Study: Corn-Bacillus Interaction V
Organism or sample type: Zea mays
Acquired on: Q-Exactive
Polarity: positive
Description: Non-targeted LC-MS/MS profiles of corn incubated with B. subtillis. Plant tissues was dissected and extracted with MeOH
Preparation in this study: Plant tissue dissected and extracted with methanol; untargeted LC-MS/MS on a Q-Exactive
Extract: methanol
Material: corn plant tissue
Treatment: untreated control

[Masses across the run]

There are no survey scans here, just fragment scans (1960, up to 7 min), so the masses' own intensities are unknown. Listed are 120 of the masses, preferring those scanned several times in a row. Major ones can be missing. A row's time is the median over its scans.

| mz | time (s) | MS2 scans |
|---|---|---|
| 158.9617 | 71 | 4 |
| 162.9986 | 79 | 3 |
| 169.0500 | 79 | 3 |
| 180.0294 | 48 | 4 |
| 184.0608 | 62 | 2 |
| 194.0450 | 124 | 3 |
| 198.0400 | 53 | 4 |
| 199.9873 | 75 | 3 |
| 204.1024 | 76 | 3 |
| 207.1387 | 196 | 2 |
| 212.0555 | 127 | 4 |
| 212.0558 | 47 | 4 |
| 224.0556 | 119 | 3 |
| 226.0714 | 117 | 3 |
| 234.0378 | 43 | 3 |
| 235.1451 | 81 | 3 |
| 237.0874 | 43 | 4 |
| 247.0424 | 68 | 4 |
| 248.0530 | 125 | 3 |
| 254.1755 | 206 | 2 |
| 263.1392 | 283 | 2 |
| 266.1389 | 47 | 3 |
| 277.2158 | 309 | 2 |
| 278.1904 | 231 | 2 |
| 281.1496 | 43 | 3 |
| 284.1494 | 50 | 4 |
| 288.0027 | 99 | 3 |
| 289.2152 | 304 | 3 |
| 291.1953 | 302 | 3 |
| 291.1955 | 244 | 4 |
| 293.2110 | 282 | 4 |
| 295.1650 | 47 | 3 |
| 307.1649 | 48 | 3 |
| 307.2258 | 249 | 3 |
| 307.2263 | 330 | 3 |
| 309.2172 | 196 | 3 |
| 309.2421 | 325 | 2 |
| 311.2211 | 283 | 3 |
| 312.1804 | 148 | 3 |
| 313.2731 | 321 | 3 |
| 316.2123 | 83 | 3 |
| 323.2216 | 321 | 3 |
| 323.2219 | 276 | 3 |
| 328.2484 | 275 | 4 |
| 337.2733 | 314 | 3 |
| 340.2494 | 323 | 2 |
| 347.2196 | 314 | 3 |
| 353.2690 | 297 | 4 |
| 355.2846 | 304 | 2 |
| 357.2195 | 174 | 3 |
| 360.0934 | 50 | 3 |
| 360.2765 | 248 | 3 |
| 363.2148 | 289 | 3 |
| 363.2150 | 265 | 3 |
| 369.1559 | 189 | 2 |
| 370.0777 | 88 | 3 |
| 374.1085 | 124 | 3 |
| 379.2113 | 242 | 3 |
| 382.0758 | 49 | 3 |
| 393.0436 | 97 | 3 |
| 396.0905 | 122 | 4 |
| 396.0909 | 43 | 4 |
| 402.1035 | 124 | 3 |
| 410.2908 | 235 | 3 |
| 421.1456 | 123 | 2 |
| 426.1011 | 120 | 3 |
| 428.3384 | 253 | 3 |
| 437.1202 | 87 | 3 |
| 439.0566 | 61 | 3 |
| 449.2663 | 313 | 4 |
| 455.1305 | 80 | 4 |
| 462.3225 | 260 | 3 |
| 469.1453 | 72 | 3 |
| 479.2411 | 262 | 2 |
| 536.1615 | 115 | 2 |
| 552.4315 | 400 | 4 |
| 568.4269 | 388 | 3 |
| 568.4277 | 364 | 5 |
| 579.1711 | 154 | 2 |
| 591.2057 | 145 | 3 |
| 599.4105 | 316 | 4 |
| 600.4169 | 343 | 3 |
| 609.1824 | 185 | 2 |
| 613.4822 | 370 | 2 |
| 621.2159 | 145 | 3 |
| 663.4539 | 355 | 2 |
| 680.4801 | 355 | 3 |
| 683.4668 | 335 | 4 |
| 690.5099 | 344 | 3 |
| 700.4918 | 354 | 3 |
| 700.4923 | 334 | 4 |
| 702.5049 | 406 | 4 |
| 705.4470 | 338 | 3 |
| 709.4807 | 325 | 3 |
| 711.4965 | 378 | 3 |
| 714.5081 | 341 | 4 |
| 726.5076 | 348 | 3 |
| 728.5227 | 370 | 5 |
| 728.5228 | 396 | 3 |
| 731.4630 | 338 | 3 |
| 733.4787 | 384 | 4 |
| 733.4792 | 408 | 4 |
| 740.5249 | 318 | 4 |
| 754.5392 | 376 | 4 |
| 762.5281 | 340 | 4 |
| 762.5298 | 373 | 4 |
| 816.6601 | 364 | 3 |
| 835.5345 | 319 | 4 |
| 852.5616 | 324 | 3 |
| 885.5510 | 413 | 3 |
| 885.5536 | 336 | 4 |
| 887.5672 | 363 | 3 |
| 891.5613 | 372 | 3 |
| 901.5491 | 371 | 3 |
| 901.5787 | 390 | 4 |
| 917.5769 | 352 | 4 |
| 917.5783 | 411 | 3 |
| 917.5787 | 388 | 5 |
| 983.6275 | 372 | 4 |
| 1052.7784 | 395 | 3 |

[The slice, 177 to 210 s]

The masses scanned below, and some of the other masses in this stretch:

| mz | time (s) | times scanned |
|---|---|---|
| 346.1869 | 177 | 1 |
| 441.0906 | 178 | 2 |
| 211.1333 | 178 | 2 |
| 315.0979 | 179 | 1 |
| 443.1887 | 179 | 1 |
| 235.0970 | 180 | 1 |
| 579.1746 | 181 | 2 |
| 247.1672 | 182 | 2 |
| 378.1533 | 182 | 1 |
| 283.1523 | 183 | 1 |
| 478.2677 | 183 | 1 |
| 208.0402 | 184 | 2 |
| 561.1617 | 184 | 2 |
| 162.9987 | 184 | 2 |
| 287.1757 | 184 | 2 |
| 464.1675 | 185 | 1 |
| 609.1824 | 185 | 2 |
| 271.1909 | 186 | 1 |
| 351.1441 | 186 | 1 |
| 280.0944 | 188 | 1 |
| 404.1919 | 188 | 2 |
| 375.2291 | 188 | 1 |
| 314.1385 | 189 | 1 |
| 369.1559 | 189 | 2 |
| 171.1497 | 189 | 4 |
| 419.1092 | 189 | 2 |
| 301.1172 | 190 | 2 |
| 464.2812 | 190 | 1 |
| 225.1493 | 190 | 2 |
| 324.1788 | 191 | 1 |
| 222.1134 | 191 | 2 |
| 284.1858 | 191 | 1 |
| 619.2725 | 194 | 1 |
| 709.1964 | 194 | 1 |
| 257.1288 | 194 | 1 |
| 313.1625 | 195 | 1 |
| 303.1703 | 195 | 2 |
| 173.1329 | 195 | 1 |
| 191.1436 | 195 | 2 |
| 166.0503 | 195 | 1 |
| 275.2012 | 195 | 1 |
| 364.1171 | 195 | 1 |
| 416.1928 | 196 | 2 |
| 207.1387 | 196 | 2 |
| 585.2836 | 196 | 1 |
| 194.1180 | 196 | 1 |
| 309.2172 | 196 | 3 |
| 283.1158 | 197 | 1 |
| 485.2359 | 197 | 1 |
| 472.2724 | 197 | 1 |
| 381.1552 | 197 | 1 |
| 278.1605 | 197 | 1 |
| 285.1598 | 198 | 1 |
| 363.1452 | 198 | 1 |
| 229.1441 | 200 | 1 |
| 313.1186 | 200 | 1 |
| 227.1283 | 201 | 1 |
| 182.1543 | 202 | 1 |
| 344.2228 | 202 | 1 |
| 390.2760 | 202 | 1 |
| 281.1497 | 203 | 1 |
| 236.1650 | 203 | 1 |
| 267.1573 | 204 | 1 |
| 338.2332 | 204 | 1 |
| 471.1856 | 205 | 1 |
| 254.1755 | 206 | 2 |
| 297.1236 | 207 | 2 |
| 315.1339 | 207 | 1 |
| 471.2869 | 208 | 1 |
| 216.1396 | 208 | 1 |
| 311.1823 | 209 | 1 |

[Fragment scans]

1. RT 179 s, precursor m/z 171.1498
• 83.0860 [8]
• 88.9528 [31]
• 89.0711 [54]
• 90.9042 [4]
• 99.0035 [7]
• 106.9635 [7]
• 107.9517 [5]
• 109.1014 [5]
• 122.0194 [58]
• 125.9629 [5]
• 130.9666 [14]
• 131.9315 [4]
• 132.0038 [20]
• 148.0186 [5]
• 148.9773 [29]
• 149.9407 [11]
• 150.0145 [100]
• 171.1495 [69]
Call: Ion formula probably C9H19N2O+. The call may need more than this one scan. Some main peaks are unassigned, so the spectrum may be mixed.

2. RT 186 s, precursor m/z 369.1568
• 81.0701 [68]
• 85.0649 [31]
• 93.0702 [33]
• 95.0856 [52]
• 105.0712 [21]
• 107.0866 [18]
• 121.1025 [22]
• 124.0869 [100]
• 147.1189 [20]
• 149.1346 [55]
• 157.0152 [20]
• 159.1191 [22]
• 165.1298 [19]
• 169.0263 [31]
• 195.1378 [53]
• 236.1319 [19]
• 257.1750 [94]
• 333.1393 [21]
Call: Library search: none. No confident formula. Low-mass fragments fit 124.0869 C6H10N3+, 95.0856 C7H11+, 93.0702 C7H9+, 85.0649 C5H9O+, 81.0701 C6H9+.

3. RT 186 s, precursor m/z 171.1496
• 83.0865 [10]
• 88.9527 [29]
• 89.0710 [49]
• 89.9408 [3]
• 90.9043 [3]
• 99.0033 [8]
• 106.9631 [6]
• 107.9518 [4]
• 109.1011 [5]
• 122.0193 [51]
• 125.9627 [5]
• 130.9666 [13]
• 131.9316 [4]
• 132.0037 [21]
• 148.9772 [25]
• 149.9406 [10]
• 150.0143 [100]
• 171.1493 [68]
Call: Ion formula probably C9H19N2O+. The call may need more than this one scan. Some main peaks are unassigned, so the spectrum may be mixed.

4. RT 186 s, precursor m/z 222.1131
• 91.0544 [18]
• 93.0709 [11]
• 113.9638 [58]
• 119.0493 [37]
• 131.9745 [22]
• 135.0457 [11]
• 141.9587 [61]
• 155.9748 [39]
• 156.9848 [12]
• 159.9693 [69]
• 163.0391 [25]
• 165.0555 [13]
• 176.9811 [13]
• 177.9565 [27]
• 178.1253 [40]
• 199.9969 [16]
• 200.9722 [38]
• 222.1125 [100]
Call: Composition C12H16NO3+; not identified further. A better scan would help confirm this. Some main peaks are unassigned, so the spectrum may be mixed.

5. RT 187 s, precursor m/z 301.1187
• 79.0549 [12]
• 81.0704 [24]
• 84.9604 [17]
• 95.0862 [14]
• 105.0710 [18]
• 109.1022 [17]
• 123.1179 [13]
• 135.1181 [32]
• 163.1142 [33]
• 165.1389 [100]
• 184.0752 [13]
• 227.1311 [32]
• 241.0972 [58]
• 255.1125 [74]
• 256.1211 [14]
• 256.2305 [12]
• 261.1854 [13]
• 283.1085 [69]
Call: Composition C16H17N2O4+; not identified further. Confidence 0.97.
Peak formulas, by exact mass:
283.1085 C16H15N2O3+
256.1211 C15H16N2O2+•
255.1125 C15H15N2O2+
241.0972 C14H13N2O2+
227.1311 C15H17NO+•
184.0752 C12H10NO+
109.1022 C8H13+
95.0862 C7H11+
81.0704 C6H9+
79.0549 C6H7+

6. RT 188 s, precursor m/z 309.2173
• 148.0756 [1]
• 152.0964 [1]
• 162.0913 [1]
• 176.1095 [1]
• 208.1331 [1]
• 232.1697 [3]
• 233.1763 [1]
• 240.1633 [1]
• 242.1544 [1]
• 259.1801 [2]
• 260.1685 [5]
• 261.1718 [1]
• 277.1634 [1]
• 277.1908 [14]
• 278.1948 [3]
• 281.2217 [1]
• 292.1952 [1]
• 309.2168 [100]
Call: Ion formula probably C17H29N2O3+. A better scan would help confirm this. Confidence 0.71.
Peak formulas, by exact mass:
309.2168 precursor
281.2217 C16H29N2O2+
277.1908 C16H25N2O2+
259.1801 C16H23N2O+
242.1544 C16H20NO+
232.1697 C15H22NO+
208.1331 C12H18NO2+
162.0913 C10H12NO+
148.0756 C9H10NO+

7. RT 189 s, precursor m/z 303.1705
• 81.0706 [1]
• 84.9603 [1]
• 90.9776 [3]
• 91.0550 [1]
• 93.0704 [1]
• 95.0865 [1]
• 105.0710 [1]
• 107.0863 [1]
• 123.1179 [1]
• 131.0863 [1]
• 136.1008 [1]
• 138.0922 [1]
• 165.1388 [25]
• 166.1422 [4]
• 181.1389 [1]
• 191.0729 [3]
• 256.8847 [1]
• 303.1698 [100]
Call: C17H23N2O3+; most likely C17H22N2O3 as [M+H]+. No structure assigned. Confidence 0.84.
Peak formulas, by exact mass:
303.1698 precursor
191.0729 C14H9N+•
165.1388 C10H17N2+

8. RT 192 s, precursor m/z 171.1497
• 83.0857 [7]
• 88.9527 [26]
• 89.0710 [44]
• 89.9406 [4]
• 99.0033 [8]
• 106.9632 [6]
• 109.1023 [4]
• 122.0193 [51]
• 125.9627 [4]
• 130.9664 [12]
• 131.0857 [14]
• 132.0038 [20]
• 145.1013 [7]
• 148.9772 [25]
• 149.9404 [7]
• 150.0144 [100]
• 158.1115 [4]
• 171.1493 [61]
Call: Ion formula probably C9H19N2O+. The call may need more than this one scan. Some main peaks are unassigned, so the spectrum may be mixed.

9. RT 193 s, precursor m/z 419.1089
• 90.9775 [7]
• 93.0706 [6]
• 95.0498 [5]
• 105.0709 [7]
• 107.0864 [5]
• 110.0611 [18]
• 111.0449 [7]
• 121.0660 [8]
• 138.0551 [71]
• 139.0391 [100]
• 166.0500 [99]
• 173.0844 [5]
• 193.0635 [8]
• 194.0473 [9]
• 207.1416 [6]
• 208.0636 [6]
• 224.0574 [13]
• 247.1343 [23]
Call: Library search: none. No confident formula. Low-mass fragments fit 139.0391 C7H7O3+, 138.0551 C7H8NO2+, 111.0449 C6H7O2+, 107.0864 C8H11+, 95.0498 C6H7O+, 93.0706 C7H9+.

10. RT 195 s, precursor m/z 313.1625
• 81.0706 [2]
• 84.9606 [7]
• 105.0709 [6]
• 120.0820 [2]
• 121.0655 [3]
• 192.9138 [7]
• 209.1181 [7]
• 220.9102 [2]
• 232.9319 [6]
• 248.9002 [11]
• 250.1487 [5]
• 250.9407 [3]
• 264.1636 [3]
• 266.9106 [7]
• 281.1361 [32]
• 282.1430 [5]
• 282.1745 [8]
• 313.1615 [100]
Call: C14H26NaO6+; most likely C14H26O6 as [M+Na]+. No structure assigned.

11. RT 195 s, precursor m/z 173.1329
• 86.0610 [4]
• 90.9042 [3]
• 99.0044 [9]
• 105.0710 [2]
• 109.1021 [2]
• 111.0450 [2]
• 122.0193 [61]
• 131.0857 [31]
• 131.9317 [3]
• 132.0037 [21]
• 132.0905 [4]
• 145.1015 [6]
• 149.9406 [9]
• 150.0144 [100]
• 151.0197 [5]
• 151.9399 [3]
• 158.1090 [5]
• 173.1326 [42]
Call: Ion formula probably C13H17+. This ion alone may not settle the call. Some main peaks are unassigned, so the spectrum may be mixed.

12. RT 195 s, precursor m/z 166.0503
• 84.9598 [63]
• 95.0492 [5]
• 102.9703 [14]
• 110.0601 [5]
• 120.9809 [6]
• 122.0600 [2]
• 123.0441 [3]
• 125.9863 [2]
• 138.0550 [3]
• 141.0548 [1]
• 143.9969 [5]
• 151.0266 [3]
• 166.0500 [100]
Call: Probably not a sample metabolite as such: calcium adduct ion, CaC2H12N3O3+. Confidence 0.59.

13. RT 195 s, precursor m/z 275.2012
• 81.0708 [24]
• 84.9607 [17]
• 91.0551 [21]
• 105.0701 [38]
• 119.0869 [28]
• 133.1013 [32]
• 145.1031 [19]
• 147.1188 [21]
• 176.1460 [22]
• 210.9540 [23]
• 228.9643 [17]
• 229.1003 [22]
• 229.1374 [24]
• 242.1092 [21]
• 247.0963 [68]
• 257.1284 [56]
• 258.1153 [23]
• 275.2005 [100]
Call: Composition C18H27O2+; not identified further. Some main peaks are unassigned, so the spectrum may be mixed.

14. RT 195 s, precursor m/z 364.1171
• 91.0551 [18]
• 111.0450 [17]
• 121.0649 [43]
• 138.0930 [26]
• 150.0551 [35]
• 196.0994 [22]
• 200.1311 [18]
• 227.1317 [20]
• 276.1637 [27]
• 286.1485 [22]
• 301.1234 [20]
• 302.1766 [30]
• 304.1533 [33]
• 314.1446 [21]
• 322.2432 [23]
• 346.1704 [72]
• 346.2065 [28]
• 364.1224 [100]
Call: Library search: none. No confident formula. Low-mass fragments fit 121.0649 C8H9O+, 91.0551 C7H7+. Commonly read as 91.0551 (benzyl or tropylium), though other structures fit.

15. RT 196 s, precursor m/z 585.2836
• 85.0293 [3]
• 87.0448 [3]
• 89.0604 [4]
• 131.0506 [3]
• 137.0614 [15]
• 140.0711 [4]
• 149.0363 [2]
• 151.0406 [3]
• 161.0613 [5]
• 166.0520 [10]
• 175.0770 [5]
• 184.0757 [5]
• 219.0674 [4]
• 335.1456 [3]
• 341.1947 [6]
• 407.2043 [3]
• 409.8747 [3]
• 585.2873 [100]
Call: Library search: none. No confident formula. Low-mass fragments fit 140.0711 C7H10NO2+, 89.0604 C4H9O2+, 87.0448 C4H7O2+, 85.0293 C4H5O2+. Commonly read as 89.0604 (polyethylene glycol unit), though other structures fit.

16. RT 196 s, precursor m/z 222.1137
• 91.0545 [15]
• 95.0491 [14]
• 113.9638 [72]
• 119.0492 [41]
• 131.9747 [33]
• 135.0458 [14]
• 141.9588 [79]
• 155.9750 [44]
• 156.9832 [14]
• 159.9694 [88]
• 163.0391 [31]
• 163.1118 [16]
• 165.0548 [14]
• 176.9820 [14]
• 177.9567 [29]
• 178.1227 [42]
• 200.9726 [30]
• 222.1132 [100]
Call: Composition C12H16NO3+; not identified further. A better scan would help confirm this. Some main peaks are unassigned, so the spectrum may be mixed.

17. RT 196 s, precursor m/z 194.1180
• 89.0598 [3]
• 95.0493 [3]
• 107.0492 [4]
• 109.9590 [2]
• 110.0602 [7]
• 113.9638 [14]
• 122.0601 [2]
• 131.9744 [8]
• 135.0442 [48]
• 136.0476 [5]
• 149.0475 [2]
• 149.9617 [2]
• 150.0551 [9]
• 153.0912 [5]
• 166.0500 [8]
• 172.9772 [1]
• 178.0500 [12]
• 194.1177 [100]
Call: C11H16NO2+; most likely C11H15NO2 as [M+H]+. No structure assigned. Confidence 0.73.
Peak formulas, by exact mass:
194.1177 precursor
153.0912 C9H13O2+
150.0551 C8H8NO2+
135.0442 C8H7O2+
110.0602 C6H8NO+
107.0492 C7H7O+
95.0493 C6H7O+

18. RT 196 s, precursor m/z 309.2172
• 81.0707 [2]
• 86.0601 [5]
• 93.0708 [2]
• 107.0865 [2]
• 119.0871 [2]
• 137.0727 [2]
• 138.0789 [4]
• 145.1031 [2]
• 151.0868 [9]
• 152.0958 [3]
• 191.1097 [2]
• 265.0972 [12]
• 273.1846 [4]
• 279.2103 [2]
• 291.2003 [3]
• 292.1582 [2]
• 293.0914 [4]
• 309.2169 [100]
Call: Ion formula probably C17H29N2O3+. A better scan would help confirm this.

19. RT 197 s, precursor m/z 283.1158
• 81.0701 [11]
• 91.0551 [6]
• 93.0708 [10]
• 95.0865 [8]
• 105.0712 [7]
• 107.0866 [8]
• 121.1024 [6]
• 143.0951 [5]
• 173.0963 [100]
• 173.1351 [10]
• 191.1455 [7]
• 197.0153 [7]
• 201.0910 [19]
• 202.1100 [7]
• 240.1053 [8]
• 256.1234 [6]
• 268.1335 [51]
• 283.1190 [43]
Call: Ion formula probably C12H20NaO6+. This ion alone may not settle the call. Some main peaks are unassigned, so the spectrum may be mixed.

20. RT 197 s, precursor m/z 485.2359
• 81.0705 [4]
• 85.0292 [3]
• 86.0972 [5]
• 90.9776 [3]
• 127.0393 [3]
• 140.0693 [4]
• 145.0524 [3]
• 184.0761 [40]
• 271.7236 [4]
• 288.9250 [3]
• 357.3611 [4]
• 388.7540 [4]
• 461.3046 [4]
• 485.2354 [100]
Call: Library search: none. No confident formula. Low-mass fragments fit 127.0393 C6H7O3+, 86.0972 C5H12N+, 85.0292 C4H5O2+, 81.0705 C6H9+.

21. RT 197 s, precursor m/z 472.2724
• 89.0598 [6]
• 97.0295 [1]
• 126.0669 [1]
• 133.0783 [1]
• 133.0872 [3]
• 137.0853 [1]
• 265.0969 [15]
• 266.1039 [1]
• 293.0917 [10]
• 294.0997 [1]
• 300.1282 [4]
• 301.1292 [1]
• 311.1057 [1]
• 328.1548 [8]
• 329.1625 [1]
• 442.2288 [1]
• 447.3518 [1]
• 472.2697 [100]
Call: Ion formula probably C28H34N5O2+. Confidence 0.51.
Peak formulas, by exact mass:
472.2697 precursor
328.1548 C20H18N5+
294.0997 C15H12N5O2+
293.0917 C15H11N5O2+•
266.1039 C14H12N5O+
265.0969 C16H13N2O2+
126.0669 C5H8N3O+
97.0295 C5H5O2+

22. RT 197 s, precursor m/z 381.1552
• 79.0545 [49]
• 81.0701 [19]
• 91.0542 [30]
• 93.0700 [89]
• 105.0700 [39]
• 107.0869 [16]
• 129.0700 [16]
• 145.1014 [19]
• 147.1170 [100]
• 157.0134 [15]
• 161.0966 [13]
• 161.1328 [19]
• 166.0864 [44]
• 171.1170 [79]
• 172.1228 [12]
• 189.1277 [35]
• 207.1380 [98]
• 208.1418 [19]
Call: Ion formula probably C19H25O8+. Confidence 0.77.
Peak formulas, by exact mass:
207.1380 C13H19O2+
189.1277 C13H17O+
171.1170 C13H15+
161.1328 C12H17+
161.0966 C11H13O+
157.0134 C6H5O5+
147.1170 C11H15+
145.1014 C11H13+
129.0700 C10H9+
105.0700 C8H9+
93.0700 C7H9+
91.0542 C7H7+
81.0701 C6H9+
79.0545 C6H7+

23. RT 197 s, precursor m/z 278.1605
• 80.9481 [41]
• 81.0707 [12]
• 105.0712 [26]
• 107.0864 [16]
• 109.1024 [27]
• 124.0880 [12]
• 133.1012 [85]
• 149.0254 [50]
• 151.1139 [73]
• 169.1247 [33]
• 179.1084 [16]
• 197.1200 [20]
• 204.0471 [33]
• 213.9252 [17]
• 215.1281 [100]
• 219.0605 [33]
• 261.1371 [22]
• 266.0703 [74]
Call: Ion formula probably C12H24NO6+. This ion alone may not settle the call.

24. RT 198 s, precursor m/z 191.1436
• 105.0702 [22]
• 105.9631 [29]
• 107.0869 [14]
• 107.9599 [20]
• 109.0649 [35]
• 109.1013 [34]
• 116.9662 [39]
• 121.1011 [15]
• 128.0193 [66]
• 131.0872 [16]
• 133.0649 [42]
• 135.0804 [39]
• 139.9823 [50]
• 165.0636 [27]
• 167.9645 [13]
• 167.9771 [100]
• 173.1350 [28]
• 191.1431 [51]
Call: Composition C13H19O+; not identified further. Some main peaks are unassigned, so the spectrum may be mixed.

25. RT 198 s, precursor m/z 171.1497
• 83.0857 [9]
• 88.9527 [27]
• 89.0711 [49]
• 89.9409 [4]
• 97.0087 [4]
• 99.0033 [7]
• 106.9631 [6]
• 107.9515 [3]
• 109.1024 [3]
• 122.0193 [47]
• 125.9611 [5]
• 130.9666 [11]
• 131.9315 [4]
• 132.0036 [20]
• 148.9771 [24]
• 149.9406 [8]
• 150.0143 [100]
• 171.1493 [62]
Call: Ion formula probably C9H19N2O+. The call may need more than this one scan. Some main peaks are unassigned, so the spectrum may be mixed.

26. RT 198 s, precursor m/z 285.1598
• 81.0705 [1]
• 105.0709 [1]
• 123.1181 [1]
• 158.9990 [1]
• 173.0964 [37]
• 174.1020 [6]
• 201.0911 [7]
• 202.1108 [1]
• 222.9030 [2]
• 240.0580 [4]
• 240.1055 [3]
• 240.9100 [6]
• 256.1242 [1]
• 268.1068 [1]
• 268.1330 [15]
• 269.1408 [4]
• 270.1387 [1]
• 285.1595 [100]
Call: Ion formula probably C17H21N2O2+. Confidence 0.51.
Peak formulas, by exact mass:
285.1595 precursor
268.1330 C17H18NO2+
201.0911 C13H13O2+
173.0964 C12H13O+

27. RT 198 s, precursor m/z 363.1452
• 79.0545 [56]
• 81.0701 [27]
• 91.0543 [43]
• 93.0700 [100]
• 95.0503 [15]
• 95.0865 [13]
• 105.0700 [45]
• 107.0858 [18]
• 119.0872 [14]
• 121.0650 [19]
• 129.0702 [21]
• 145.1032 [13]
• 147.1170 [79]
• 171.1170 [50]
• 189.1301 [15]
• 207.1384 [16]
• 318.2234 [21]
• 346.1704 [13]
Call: Ion formula probably C19H23O7+. This ion alone may not settle the call. Confidence 0.66.
Peak formulas, by exact mass:
207.1384 C13H19O2+
171.1170 C13H15+
147.1170 C11H15+
129.0702 C10H9+
121.0650 C8H9O+
107.0858 C8H11+
105.0700 C8H9+
95.0865 C7H11+
93.0700 C7H9+
91.0543 C7H7+
81.0701 C6H9+
79.0545 C6H7+

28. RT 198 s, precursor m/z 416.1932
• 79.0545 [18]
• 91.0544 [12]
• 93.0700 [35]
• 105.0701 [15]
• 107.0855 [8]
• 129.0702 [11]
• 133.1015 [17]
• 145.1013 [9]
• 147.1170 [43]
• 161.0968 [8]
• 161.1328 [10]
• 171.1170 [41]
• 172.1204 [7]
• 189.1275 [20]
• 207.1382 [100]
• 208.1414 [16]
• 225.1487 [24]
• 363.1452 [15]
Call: C19H30NO9+; most likely C19H26O9 as [M+NH4]+. No structure assigned. A better scan would help confirm this. Confidence 0.78.
Ranked candidates for C19H26O9 [M+NH4]+:
CC(C)c1ccc(COC2OC(COC(=O)CC(=O)O)C(O)C(O)C2O)cc1 (in silico) 11%
not listed 89%
Peak formulas, by exact mass:
363.1452 C19H23O7+
225.1487 C13H21O3+
207.1382 C13H19O2+
189.1275 C13H17O+
171.1170 C13H15+
161.1328 C12H17+
161.0968 C11H13O+
147.1170 C11H15+
145.1013 C11H13+
133.1015 C10H13+
129.0702 C10H9+
107.0855 C8H11+
105.0701 C8H9+
93.0700 C7H9+
91.0544 C7H7+
79.0545 C6H7+

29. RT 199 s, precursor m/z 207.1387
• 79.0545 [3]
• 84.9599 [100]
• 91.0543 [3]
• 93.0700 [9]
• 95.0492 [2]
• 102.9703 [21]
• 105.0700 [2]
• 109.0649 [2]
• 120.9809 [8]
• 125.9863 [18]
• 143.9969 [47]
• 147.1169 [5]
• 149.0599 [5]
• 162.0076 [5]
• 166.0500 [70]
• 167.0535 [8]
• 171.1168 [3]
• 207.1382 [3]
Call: Ion formula probably C13H19O2+. Possibly formed in the source. Some main peaks are unassigned, so the spectrum may be mixed.

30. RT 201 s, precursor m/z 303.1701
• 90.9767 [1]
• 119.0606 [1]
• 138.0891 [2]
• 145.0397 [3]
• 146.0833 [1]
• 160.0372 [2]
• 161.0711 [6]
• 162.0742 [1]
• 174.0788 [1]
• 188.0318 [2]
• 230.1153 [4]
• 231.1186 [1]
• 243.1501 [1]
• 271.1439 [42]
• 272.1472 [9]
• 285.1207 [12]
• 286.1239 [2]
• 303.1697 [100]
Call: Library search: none. Tentative formulas, best first: C17H23N2O3+, score 0.18. Neutral losses: CH4O to 271.1439.

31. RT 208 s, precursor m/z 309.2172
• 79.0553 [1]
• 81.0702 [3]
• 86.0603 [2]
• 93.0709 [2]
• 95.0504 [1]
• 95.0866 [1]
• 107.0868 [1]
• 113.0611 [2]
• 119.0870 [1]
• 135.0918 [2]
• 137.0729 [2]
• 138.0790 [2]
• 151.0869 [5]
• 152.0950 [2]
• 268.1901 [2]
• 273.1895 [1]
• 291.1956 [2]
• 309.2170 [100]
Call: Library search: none. Tentative formulas, best first: C17H29N2O3+, score 0.14. Low-mass fragments fit 151.0869 C8H11N2O+, 135.0918 C8H11N2+, 86.0603 C4H8NO+, 81.0702 C6H9+.

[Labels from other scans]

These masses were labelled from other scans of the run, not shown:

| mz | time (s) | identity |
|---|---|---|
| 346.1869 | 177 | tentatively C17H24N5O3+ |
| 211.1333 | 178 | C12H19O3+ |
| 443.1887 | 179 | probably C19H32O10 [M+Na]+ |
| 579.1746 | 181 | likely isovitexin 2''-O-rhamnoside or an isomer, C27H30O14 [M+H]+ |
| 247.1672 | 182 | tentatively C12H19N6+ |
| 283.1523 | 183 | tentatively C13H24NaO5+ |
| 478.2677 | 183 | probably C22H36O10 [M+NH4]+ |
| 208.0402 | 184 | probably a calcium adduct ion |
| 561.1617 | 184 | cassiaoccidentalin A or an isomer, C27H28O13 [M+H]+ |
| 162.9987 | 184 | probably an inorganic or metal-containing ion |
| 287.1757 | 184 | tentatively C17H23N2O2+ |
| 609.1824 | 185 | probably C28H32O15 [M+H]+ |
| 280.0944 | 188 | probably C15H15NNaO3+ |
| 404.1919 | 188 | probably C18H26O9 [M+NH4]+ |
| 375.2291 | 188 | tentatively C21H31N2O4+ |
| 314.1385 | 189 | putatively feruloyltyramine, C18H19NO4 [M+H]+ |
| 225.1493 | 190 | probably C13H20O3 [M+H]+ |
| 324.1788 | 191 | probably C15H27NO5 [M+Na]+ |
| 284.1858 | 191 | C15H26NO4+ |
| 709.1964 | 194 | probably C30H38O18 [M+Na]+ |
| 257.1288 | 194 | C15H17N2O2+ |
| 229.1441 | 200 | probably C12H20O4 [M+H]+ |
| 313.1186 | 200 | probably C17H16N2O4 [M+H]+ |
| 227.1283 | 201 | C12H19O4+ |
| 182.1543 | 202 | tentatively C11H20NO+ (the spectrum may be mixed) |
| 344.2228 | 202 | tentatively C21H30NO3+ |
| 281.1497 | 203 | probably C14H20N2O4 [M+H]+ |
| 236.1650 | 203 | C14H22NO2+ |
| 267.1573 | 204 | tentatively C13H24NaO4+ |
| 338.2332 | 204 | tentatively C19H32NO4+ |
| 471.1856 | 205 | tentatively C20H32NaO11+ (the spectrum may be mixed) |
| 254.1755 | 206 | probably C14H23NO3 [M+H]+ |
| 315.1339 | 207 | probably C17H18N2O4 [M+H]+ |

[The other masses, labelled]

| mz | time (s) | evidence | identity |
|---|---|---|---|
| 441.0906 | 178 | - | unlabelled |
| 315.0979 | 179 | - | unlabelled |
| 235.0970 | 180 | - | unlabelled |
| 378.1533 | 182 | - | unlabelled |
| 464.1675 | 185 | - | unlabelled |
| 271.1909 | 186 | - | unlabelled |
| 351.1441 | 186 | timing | probably [M+H-2H2O]+ of the molecule that gives 404.1919 (C18H26O9) |
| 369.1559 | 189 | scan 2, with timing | probably [M+H-H2O]+ of the molecule that gives 404.1919 (C18H26O9) |
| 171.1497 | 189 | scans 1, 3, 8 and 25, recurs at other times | tentatively C9H19N2O+ (the spectrum may be mixed) (perhaps background, or a peak's tail) |
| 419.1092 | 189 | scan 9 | unlabelled |
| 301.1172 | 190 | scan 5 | C16H17N2O4+ |
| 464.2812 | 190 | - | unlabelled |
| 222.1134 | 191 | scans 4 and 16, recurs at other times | probably C12H16NO3+ (the spectrum may be mixed) (perhaps background, or a peak's tail) |
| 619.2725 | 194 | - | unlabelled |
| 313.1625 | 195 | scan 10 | probably C14H26O6 [M+Na]+ |
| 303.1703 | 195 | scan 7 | probably C17H22N2O3 [M+H]+ |
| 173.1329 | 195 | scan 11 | tentatively C13H17+ (the spectrum may be mixed) |
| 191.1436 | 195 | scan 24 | probably C13H19O+ (the spectrum may be mixed) |
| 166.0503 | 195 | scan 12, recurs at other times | probably a calcium adduct ion (perhaps background, or a peak's tail) |
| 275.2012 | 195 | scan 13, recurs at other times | probably C18H27O2+ (the spectrum may be mixed) (perhaps background, or a peak's tail) |
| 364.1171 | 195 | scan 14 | unlabelled |
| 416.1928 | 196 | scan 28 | probably C19H26O9 [M+NH4]+ |
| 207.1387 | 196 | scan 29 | tentatively C13H19O2+ (the spectrum may be mixed) |
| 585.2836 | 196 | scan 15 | unlabelled |
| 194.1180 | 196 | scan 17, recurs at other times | probably C11H15NO2 [M+H]+ (perhaps background, or a peak's tail) |
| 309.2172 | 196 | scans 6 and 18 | tentatively C17H29N2O3+ |
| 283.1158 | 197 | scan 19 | tentatively C12H20NaO6+ (the spectrum may be mixed) |
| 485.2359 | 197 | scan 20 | unlabelled |
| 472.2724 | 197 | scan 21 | tentatively C28H34N5O2+ |
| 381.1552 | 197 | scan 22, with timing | probably [M+H-H2O]+ of the molecule that gives 416.1928 (C19H26O9) |
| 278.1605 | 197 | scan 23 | tentatively C12H24NO6+ |
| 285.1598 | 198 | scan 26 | tentatively C17H21N2O2+ |
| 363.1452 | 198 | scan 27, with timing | probably [M+H-2H2O]+ of the molecule that gives 416.1928 (C19H26O9) |
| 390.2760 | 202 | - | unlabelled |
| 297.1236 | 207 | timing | probably [M+H-H2O]+ of the molecule that gives 315.1339 (C17H18N2O4) |
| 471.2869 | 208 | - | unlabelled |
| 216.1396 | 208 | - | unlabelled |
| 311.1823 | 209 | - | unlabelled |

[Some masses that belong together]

- At 188 s, 3 masses probably come from one molecule, C18H26O9: 404.1919 [M+NH4]+, 369.1559 [M+H-H2O]+ and 351.1441 [M+H-2H2O]+.
- At 196 s, 3 masses probably come from one molecule, C19H26O9: 416.1928 [M+NH4]+, 381.1552 [M+H-H2O]+ and 363.1452 [M+H-2H2O]+.
- At 207 s, 2 masses probably come from one molecule, C17H18N2O4: 315.1339 [M+H]+ and 297.1236 [M+H-H2O]+.